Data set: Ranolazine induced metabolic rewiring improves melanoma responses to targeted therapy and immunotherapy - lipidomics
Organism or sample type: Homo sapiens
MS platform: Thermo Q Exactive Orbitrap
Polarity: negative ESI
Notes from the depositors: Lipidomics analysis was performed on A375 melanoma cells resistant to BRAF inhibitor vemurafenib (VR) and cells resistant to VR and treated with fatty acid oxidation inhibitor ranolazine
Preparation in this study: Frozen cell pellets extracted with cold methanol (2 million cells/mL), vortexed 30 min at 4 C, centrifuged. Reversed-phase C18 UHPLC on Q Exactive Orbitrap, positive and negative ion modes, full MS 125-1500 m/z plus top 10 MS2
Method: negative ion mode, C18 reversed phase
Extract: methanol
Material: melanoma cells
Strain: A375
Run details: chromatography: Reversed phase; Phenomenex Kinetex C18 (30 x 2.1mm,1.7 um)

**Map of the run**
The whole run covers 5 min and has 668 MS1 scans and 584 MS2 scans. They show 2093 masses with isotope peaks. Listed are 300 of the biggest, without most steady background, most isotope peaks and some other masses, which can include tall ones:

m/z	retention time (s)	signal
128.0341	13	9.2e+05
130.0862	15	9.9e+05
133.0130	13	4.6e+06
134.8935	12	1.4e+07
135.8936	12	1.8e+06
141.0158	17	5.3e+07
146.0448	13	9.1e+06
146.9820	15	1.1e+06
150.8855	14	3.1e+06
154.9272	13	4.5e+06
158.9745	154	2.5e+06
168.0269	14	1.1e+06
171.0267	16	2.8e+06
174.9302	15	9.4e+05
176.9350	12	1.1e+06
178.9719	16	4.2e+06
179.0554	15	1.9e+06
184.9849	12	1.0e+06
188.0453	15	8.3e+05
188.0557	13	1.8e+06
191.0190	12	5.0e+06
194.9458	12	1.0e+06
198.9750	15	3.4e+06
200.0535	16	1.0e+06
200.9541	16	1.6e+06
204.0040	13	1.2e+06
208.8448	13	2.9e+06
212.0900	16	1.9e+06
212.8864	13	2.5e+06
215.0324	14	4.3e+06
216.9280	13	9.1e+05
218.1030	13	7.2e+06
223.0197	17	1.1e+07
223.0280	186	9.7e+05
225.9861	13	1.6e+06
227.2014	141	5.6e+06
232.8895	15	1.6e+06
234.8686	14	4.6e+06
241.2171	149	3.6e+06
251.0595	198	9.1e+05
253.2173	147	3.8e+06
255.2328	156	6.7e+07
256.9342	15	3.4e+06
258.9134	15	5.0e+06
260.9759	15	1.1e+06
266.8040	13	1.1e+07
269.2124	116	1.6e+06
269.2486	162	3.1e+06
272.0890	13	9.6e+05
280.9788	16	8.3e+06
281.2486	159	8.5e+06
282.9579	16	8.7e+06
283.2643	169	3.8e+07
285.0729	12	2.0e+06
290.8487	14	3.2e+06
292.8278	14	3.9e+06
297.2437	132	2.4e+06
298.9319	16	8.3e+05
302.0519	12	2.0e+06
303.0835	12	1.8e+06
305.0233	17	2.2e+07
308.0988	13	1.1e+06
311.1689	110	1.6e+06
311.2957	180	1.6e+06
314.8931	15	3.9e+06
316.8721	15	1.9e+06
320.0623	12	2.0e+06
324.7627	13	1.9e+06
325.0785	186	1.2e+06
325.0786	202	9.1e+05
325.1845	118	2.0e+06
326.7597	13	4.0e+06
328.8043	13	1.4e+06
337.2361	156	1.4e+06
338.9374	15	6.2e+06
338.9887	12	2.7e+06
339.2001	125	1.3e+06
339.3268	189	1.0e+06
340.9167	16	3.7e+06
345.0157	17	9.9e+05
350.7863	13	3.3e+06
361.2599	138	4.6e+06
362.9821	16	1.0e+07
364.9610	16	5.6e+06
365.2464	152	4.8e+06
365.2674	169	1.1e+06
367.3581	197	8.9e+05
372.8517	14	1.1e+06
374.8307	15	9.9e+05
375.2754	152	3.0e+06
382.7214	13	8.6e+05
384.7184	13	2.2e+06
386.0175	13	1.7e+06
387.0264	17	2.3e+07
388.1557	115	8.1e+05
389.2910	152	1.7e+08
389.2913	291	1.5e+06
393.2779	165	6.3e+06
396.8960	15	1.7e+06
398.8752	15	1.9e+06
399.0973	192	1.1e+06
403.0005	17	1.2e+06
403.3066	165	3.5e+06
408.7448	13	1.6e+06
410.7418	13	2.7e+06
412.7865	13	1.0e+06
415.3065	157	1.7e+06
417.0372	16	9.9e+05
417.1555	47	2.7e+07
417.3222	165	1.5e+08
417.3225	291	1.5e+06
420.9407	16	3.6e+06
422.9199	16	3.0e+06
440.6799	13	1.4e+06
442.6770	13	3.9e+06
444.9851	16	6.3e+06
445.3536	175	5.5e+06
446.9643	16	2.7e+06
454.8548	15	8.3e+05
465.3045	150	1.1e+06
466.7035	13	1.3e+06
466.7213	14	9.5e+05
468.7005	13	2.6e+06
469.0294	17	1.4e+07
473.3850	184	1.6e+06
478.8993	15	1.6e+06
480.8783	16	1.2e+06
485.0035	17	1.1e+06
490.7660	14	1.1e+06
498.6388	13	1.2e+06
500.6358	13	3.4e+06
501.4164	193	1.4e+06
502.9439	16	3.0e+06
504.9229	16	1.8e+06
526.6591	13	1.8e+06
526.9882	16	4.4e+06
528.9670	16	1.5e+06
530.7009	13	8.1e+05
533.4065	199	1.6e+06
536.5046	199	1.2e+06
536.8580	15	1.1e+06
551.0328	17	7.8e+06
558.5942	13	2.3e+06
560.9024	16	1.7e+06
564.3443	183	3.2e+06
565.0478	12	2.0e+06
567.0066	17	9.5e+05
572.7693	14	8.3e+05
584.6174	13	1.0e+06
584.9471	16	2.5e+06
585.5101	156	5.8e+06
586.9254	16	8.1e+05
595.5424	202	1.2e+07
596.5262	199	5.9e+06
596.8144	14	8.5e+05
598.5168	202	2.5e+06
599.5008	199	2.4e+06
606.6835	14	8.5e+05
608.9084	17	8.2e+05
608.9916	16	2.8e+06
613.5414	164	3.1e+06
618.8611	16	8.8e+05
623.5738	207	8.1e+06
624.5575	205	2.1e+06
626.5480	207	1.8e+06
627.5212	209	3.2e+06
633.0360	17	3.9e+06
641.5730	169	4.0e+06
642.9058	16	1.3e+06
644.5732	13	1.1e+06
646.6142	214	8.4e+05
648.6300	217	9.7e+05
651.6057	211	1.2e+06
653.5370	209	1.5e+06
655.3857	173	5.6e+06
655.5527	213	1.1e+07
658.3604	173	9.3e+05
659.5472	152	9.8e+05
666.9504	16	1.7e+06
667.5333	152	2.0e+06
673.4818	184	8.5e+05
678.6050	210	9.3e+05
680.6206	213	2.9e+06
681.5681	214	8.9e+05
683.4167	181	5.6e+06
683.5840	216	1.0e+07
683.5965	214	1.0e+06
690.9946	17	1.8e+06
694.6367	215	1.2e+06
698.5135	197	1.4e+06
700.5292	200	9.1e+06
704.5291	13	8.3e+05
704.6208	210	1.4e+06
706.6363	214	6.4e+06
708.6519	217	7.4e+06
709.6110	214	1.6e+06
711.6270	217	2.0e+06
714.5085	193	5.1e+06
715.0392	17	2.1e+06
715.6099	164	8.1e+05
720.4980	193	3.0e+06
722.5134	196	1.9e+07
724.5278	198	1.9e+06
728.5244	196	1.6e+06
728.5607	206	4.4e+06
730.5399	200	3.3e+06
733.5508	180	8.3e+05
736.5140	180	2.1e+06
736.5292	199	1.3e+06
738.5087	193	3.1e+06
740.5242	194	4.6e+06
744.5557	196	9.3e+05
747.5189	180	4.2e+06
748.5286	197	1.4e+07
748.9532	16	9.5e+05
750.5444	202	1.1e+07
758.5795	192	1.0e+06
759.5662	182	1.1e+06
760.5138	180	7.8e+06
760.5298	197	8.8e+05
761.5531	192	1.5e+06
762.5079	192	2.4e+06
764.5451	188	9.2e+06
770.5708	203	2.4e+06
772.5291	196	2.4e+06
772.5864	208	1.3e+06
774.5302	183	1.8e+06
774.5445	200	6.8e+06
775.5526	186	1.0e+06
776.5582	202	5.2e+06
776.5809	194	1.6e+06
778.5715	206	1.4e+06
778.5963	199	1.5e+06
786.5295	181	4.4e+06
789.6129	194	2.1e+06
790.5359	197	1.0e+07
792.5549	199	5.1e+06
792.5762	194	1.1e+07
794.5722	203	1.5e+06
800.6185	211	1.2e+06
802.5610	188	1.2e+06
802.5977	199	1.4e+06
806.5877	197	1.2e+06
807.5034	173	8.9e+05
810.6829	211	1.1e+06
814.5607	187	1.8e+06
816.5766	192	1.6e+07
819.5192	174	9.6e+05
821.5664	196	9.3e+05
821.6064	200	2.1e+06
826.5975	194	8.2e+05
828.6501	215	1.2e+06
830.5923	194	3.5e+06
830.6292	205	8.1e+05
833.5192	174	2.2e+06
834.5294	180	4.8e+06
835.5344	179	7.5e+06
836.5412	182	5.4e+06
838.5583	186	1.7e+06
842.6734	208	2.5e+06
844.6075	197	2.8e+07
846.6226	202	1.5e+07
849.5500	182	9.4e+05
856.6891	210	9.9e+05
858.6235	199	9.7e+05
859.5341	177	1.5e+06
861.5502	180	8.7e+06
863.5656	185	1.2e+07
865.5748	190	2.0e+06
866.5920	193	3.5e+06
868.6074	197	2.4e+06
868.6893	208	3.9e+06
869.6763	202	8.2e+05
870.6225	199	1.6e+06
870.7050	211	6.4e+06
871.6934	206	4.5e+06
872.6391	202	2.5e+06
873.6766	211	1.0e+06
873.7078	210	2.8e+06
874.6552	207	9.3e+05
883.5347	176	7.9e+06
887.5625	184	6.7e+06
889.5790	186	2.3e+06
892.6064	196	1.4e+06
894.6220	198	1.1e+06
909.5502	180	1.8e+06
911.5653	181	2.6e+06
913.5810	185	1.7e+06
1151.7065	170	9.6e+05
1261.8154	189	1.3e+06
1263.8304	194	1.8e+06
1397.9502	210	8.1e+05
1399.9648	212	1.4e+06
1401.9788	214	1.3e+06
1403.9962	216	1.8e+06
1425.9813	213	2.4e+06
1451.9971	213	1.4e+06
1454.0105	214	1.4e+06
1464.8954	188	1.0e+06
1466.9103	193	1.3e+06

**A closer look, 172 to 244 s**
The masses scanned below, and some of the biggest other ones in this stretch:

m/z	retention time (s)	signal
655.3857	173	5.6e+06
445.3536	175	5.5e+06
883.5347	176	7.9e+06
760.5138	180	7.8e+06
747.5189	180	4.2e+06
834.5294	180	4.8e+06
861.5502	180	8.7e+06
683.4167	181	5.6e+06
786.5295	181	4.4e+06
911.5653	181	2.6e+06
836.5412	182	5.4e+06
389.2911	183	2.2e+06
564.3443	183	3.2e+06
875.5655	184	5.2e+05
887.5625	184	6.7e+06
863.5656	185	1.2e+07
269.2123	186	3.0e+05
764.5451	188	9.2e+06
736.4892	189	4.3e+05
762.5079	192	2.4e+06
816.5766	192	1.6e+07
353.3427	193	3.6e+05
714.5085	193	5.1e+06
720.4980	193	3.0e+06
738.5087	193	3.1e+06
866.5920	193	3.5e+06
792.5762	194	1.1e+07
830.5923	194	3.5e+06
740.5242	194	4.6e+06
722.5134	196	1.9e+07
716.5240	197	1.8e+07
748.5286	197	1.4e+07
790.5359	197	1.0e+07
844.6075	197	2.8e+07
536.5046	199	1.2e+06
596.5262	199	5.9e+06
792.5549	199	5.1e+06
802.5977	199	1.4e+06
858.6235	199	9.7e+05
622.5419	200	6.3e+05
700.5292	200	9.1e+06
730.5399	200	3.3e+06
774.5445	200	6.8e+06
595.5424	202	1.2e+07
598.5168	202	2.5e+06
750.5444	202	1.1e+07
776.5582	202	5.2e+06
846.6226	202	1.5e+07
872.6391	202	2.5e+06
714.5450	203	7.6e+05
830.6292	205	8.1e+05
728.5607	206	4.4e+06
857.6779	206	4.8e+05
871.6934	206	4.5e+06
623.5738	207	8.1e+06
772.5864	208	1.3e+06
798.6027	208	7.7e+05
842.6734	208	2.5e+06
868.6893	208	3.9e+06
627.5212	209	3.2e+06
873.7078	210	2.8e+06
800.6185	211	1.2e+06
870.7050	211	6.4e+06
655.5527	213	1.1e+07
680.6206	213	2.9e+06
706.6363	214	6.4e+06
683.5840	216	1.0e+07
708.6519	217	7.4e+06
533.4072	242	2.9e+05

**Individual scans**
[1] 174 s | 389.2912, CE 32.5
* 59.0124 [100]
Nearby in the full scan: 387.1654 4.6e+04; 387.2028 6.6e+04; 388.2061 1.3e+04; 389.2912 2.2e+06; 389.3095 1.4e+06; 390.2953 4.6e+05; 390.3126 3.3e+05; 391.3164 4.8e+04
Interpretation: Best ion formula, uncertain: C21H41O6-. This scan alone may not settle the call.

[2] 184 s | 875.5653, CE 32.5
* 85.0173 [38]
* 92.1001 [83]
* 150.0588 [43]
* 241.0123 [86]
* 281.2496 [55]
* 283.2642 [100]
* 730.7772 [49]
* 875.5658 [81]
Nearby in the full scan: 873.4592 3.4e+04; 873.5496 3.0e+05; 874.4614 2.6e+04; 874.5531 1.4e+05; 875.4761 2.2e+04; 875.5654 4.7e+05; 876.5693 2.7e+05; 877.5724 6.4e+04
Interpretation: Probably PI 37:2, C46H85O13P, as [M-H]-.

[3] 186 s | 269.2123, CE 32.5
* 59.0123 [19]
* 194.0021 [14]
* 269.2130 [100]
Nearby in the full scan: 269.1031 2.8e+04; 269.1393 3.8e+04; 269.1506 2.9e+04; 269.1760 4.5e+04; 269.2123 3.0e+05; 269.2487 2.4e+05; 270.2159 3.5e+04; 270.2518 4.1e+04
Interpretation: Best ion formula, uncertain: C16H29O3-. This scan alone may not settle the call. The spectrum may be mixed.

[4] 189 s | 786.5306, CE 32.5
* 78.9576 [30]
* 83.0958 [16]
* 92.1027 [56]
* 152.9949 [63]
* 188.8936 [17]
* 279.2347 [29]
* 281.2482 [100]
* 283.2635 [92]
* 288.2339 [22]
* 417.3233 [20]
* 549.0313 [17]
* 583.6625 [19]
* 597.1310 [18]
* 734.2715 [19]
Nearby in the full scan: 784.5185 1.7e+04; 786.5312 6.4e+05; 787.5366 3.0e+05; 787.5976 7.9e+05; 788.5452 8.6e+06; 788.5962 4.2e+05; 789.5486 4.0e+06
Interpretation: Best ion formula, uncertain: C42H77NO10P-. Class: Glycerophospholipids.
Annotated peaks: m/z 152.9949 C3H6O5P- | m/z 281.2482 C18H33O2- | m/z 283.2635 C18H35O2- | m/z 288.2339 C19H30NO- | m/z 417.3233 C26H43NO3-•

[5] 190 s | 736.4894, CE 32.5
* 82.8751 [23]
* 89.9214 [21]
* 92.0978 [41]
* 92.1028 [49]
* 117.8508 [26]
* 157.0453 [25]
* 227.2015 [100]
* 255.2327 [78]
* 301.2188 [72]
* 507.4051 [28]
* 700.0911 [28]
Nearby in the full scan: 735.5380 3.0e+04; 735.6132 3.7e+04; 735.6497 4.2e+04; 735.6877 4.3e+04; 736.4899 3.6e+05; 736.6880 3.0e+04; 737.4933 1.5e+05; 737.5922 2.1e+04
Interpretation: The ion is C39H72NNaO8P-. Another ion of the same compound would help confirm this.

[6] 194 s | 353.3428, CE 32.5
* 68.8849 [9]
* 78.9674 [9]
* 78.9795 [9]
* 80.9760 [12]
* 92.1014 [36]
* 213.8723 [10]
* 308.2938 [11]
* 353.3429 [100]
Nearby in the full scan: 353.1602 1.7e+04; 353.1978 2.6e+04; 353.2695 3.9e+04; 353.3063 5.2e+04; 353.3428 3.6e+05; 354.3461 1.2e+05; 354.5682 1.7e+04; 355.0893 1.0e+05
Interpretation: Best ion formula, uncertain: C23H45O2-.

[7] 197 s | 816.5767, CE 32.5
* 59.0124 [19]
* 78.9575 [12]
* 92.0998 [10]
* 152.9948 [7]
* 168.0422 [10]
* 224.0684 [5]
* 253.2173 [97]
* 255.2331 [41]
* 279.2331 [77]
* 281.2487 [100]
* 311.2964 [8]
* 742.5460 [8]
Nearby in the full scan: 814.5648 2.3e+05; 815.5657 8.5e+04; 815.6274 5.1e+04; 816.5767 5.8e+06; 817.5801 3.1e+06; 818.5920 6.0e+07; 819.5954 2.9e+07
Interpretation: Likely formula C42H80NO8P ([M+CH3COO]-, ion C44H83NO10P-). Class: Glycerophospholipids.
Annotated peaks: m/z 152.9948 C3H6O5P- | m/z 168.0422 C4H11NO4P- | m/z 224.0684 C7H15NO5P- | m/z 253.2173 C16H29O2- | m/z 255.2331 C16H31O2- | m/z 279.2331 C18H31O2- | m/z 281.2487 C18H33O2-

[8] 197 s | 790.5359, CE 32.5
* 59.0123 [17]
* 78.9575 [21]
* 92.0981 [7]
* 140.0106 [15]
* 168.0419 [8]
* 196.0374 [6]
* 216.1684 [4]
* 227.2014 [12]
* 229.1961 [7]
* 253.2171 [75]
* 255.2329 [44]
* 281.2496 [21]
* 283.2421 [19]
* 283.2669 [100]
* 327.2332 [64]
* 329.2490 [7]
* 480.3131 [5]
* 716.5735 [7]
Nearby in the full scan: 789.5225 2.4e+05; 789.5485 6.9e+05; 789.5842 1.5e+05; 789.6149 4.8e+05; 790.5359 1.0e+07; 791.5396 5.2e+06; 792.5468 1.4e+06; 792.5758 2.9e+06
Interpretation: Best ion formula, uncertain: C45H77NO8P-. Class: Glycerophospholipids.
Annotated peaks: m/z 140.0106 C6H4O4-• | m/z 196.0374 C5H11NO5P- | m/z 227.2014 C14H27O2- | m/z 229.1961 C17H25- | m/z 253.2171 C16H29O2- | m/z 255.2329 C16H31O2- | m/z 283.2421 C21H31- | m/z 327.2332 C22H31O2- | m/z 329.2490 C22H33O2-

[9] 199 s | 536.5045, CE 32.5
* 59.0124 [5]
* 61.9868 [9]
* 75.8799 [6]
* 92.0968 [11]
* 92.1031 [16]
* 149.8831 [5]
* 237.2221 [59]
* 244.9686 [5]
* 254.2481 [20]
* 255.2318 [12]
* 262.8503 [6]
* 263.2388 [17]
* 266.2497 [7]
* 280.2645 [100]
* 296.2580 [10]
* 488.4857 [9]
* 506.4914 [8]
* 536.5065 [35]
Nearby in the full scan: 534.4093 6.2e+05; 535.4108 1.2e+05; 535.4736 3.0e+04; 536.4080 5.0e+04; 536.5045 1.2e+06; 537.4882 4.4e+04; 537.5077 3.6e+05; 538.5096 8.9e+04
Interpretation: C34H67NO3, seen as [M-H]-: Cer 34:1;O2. Sum composition; the individual chains are not resolved. Class: ceramide.
Annotated peaks: m/z 237.2221 C16H29O- | m/z 254.2481 C16H32NO- | m/z 255.2318 C16H31O2- | m/z 280.2645 C18H34NO- | m/z 536.5065 precursor

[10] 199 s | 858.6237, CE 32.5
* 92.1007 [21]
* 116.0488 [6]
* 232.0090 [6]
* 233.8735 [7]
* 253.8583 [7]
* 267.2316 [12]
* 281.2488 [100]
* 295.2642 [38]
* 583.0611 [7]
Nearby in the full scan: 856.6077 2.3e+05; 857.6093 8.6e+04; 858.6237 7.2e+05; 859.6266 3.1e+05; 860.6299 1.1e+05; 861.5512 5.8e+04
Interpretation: The ion is C47H89NO10P-. Class: Glycerophospholipids.
Annotated peaks: m/z 281.2488 C18H33O2- | m/z 295.2642 C19H35O2-

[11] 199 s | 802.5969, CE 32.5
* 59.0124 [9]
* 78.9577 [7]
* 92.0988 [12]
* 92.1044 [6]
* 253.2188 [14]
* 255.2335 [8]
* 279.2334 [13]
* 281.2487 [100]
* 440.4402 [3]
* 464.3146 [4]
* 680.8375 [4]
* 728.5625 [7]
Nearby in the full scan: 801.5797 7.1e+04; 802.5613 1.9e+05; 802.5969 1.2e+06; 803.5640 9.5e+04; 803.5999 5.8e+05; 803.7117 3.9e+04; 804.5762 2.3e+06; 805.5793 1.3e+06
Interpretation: The ion is C44H85NO9P-. Class: Glycerophospholipids.
Annotated peaks: m/z 255.2335 C16H31O2- | m/z 279.2334 C18H31O2- | m/z 281.2487 C18H33O2-

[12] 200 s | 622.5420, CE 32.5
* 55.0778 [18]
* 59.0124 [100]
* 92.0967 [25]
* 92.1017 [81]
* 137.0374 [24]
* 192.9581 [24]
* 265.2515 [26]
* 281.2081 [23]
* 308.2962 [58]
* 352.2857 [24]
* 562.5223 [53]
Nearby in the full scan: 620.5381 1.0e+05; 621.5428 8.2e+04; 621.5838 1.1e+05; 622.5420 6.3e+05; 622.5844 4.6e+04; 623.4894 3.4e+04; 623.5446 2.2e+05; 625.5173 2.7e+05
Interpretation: Best ion formula, uncertain: C38H72NO5-.

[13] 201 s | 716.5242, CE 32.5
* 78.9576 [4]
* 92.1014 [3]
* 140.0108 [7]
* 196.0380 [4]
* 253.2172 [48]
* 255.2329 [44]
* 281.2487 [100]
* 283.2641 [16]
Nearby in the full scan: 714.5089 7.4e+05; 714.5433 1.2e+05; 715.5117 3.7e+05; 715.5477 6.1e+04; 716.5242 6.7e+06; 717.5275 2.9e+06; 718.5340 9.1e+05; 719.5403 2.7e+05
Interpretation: phosphatidylethanolamine; PE 34:1; C39H76NO8P; [M-H]-. Sum composition; the individual chains are not resolved.
Annotated peaks: m/z 140.0108 C2H7NO4P- | m/z 196.0380 C5H11NO5P- | m/z 253.2172 C16H29O2- | m/z 255.2329 C16H31O2- | m/z 281.2487 C18H33O2- | m/z 283.2641 C18H35O2-

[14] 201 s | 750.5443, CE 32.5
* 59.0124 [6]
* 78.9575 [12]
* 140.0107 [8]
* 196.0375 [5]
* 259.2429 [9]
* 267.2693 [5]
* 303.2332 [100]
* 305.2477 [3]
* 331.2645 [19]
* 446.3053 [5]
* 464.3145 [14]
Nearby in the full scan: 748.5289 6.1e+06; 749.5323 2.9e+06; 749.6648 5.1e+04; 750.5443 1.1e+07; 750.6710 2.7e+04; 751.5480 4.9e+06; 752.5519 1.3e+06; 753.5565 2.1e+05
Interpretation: Likely formula C43H78NO7P ([M-H]-, ion C43H77NO7P-). Class: Glycerophospholipids.
Annotated peaks: m/z 196.0375 C5H11NO5P- | m/z 259.2429 C19H31- | m/z 267.2693 C18H35O- | m/z 303.2332 C20H31O2- | m/z 331.2645 C22H35O2- | m/z 464.3145 C23H47NO6P-

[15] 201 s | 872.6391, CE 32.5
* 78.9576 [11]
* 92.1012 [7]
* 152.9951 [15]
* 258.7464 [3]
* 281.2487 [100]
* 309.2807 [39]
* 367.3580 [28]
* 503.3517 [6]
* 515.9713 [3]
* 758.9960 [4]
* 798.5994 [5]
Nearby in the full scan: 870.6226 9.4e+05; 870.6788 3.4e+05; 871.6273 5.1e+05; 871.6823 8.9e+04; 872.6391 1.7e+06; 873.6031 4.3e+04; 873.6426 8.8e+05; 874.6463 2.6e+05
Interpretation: Lipid: PC 18:1_20:1 (C46H88NO8P, [M+CH3COO]-).
Annotated peaks: m/z 152.9951 C3H6O5P- | m/z 281.2487 C18H33O2- | m/z 367.3580 C24H47O2- | m/z 503.3517 C27H52O6P- | m/z 798.5994 C45H85NO8P-

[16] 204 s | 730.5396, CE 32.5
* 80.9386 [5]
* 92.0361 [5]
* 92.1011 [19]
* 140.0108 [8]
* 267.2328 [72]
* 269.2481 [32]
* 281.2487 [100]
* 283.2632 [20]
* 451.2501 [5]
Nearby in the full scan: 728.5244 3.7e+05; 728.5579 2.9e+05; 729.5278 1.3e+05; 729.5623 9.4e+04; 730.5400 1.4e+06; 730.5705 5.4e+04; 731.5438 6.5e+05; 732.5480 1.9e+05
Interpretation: Fragments are those of a phosphatidylethanolamine. Mass fits PE 35:1, C40H78NO8P, as [M-H]-.
Annotated peaks: m/z 92.0361 C2H6NO3- | m/z 140.0108 C2H7NO4P- | m/z 267.2328 C17H31O2- | m/z 269.2481 C17H33O2- | m/z 281.2487 C18H33O2- | m/z 283.2632 C18H35O2-

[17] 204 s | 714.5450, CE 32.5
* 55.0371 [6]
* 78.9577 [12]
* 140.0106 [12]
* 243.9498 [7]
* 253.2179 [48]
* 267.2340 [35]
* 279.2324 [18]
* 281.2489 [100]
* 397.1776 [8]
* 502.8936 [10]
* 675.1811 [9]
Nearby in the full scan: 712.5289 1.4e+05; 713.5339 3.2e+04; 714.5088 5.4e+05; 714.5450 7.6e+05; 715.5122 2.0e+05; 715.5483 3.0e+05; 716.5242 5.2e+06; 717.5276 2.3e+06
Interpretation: Likely formula C40H78NO7P ([M-H]-, ion C40H77NO7P-). Class: Glycerophospholipids.
Annotated peaks: m/z 140.0106 C6H4O4-• | m/z 253.2179 C16H29O2- | m/z 279.2324 C18H31O2- | m/z 281.2489 C18H33O2-

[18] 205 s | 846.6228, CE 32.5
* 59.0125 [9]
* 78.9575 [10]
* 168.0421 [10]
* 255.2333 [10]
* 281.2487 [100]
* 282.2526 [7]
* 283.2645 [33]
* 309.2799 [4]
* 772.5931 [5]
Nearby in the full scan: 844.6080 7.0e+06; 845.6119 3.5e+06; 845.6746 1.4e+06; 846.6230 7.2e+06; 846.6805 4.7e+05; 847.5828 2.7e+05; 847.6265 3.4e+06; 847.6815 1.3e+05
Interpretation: Likely formula C44H86NO8P ([M+CH3COO]-, ion C46H89NO10P-). Class: Glycerophospholipids.
Annotated peaks: m/z 168.0421 C4H11NO4P- | m/z 255.2333 C16H31O2- | m/z 281.2487 C18H33O2- | m/z 283.2645 C18H35O2-

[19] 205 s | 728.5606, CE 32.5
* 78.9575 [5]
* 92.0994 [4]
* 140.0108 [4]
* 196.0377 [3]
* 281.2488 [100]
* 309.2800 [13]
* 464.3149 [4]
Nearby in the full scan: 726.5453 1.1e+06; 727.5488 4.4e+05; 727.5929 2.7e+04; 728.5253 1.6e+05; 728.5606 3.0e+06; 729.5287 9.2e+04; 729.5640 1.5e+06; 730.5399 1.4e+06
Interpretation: Likely formula C41H80NO7P ([M-H]-, ion C41H79NO7P-). Class: Glycerophospholipids.
Annotated peaks: m/z 140.0108 C2H7NO4P- | m/z 281.2488 C18H33O2- | m/z 309.2800 C20H37O2- | m/z 464.3149 C23H47NO6P-

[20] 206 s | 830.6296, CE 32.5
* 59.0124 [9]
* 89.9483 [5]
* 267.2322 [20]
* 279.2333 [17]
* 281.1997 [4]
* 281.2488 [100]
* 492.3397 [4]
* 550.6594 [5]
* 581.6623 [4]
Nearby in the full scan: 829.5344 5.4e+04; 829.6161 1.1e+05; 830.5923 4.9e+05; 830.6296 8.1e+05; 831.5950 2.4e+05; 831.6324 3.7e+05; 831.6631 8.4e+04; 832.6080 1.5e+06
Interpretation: Likely formula C44H86NO7P ([M+CH3COO]-, ion C46H89NO9P-). Class: Glycerophospholipids.
Annotated peaks: m/z 267.2322 C17H31O2- | m/z 279.2333 C18H31O2- | m/z 281.2488 C18H33O2-

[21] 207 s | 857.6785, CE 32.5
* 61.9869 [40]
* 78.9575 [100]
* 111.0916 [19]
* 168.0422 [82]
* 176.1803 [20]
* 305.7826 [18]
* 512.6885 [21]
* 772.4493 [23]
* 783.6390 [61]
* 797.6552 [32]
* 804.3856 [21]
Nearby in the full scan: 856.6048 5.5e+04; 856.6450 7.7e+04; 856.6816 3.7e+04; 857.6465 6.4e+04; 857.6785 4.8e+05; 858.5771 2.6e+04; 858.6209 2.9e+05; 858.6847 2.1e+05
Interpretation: [M+HCOO]- of SM 42:2;O2, C47H93N2O6P (rule-based lipid annotation).
Annotated peaks: m/z 168.0422 C4H11NO4P- | m/z 783.6390 C45H88N2O6P- | m/z 797.6552 C46H90N2O6P-

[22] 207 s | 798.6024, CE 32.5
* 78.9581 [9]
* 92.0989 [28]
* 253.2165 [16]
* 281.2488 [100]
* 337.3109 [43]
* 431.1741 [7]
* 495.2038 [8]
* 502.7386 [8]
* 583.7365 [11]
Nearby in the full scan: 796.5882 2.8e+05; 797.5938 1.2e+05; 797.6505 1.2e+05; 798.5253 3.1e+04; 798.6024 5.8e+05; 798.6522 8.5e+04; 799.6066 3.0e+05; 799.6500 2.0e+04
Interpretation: Likely formula C45H86NO8P ([M-H]-, ion C45H85NO8P-). Class: Glycerophospholipids.
Annotated peaks: m/z 78.9581 O3P- | m/z 253.2165 C16H29O2- | m/z 281.2488 C18H33O2- | m/z 337.3109 C22H41O2-

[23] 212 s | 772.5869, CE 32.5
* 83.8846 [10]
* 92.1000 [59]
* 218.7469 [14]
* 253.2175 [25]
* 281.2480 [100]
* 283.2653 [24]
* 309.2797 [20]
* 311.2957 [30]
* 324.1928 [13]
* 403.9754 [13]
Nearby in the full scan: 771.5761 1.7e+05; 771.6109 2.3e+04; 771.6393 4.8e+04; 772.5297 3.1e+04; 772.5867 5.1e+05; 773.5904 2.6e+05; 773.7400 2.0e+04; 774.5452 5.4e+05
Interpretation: Lipid PE 38:1 (C43H84NO8P, [M-H]-); chains and positions are not fixed.
Annotated peaks: m/z 253.2175 C16H29O2- | m/z 281.2480 C18H33O2- | m/z 309.2797 C20H37O2- | m/z 311.2957 C20H39O2-

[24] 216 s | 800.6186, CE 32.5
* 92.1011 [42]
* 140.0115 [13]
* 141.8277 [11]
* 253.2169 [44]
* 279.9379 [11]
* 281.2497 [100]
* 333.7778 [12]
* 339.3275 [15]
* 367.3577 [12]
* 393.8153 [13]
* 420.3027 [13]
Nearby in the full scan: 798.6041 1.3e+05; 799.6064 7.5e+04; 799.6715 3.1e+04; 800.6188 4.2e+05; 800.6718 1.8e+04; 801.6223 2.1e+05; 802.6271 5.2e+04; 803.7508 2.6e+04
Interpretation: Fragments are those of a phosphatidylethanolamine. Mass fits PE 40:1, C45H88NO8P, as [M-H]-.
Annotated peaks: m/z 140.0115 C2H7NO4P- | m/z 253.2169 C16H29O2- | m/z 339.3275 C22H43O2- | m/z 367.3577 C24H47O2-

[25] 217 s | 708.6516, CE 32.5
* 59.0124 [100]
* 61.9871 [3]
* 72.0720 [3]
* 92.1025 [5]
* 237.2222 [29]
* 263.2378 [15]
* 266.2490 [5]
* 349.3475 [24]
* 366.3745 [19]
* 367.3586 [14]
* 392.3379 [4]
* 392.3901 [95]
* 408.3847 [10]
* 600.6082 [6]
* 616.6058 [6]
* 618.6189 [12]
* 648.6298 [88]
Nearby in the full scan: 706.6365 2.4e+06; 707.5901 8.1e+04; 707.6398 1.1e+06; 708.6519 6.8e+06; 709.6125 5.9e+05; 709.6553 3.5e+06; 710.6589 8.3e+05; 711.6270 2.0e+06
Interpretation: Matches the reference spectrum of Cer 42:1;O2: C42H83NO3, ion [M+CH3COO]-. Class: ceramide.
Annotated peaks: m/z 237.2222 C16H29O- | m/z 263.2378 C18H31O- | m/z 349.3475 C24H45O- | m/z 366.3745 C24H48NO- | m/z 367.3586 C24H47O2- | m/z 392.3901 C26H50NO- | m/z 408.3847 C26H50NO2- | m/z 600.6082 C41H78NO- | m/z 618.6189 C41H80NO2- | m/z 648.6298 C42H82NO3-

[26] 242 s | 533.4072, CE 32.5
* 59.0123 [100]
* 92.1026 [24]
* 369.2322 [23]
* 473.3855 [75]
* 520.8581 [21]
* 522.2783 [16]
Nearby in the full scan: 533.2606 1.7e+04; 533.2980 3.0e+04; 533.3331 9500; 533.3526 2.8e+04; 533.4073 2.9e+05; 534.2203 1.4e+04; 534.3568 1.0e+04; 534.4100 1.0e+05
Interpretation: Precursor loses C2H4O2 to 473.3855. Tentative formulas, best first: C30H53N4O4-, score 0.19.

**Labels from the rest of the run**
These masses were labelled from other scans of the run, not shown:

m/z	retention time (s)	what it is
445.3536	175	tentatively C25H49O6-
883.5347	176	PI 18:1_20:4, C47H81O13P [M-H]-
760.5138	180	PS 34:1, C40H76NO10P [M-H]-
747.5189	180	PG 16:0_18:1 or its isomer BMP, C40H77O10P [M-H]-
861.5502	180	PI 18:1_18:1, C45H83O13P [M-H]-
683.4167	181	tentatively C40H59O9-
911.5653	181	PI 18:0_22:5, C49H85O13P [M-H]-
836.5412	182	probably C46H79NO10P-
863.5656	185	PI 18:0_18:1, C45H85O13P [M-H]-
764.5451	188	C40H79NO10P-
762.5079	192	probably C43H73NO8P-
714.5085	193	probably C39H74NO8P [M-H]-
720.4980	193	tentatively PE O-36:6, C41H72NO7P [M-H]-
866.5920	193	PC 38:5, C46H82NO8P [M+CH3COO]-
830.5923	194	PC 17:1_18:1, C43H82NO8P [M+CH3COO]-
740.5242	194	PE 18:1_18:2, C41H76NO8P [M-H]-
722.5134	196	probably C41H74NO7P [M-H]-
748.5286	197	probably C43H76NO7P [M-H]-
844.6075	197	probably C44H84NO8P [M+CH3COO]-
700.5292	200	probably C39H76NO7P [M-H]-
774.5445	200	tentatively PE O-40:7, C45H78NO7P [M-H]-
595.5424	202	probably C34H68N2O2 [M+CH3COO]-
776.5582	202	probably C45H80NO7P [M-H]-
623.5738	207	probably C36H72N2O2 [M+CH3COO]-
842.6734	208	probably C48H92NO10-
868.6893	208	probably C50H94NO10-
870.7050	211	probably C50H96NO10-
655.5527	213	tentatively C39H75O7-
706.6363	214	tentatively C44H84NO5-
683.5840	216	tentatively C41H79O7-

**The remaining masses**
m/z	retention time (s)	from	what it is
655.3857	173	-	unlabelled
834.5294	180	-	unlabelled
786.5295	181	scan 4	tentatively C42H77NO10P-
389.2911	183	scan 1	tentatively C21H41O6-
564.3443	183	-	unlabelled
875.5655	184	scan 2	likely PI 37:2, C46H85O13P [M-H]-
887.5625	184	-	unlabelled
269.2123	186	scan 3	tentatively C16H29O3- (the spectrum may be mixed)
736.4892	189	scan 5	probably C39H72NNaO8P-
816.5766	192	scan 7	probably C42H80NO8P [M+CH3COO]-
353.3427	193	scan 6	tentatively C23H45O2-
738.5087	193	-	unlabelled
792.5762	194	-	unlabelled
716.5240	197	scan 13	PE 34:1, C39H76NO8P [M-H]-
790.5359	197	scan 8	tentatively C45H77NO8P-
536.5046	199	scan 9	putatively Cer 34:1;O2, C34H67NO3 [M-H]-
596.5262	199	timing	probably [M+CH3COO]- of the molecule that gives 536.5046 (putatively Cer 34:1;O2)
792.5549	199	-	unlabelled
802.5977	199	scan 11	C44H85NO9P-
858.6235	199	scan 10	C47H89NO10P-
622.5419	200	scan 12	tentatively C38H72NO5-
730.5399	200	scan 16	PE 35:1, C40H78NO8P [M-H]-
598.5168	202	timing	probably [M+NO3]- of the molecule that gives 595.5424 (C34H68N2O2)
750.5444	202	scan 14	probably C43H78NO7P [M-H]-
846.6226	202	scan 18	probably C44H86NO8P [M+CH3COO]-
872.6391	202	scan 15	PC 18:1_20:1, C46H88NO8P [M+CH3COO]-
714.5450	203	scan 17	probably C40H78NO7P [M-H]-
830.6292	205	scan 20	probably C44H86NO7P [M+CH3COO]-
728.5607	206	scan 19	probably C41H80NO7P [M-H]-
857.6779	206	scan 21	SM 42:2;O2, C47H93N2O6P [M+HCOO]-
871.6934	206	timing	probably [M+CH3COO]- of the molecule that gives 857.6779 (SM 42:2;O2)
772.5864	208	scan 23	PE 38:1, C43H84NO8P [M-H]-
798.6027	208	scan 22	probably C45H86NO8P [M-H]-
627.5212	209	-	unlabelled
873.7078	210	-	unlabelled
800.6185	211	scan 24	PE 40:1, C45H88NO8P [M-H]-
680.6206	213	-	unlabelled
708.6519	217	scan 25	putatively Cer 42:1;O2, C42H83NO3 [M+CH3COO]-
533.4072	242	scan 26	unlabelled

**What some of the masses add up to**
- At 199 s, 2 masses probably come from one molecule, putatively Cer 34:1;O2 (C34H67NO3): 536.5046 [M-H]- and 596.5262 [M+CH3COO]-.
- At 202 s, 2 masses probably come from one molecule, C34H68N2O2: 595.5424 [M+CH3COO]- and 598.5168 [M+NO3]-.
- At 206 s, 2 masses probably come from one molecule, SM 42:2;O2 (C47H93N2O6P): 857.6779 [M+HCOO]- and 871.6934 [M+CH3COO]-.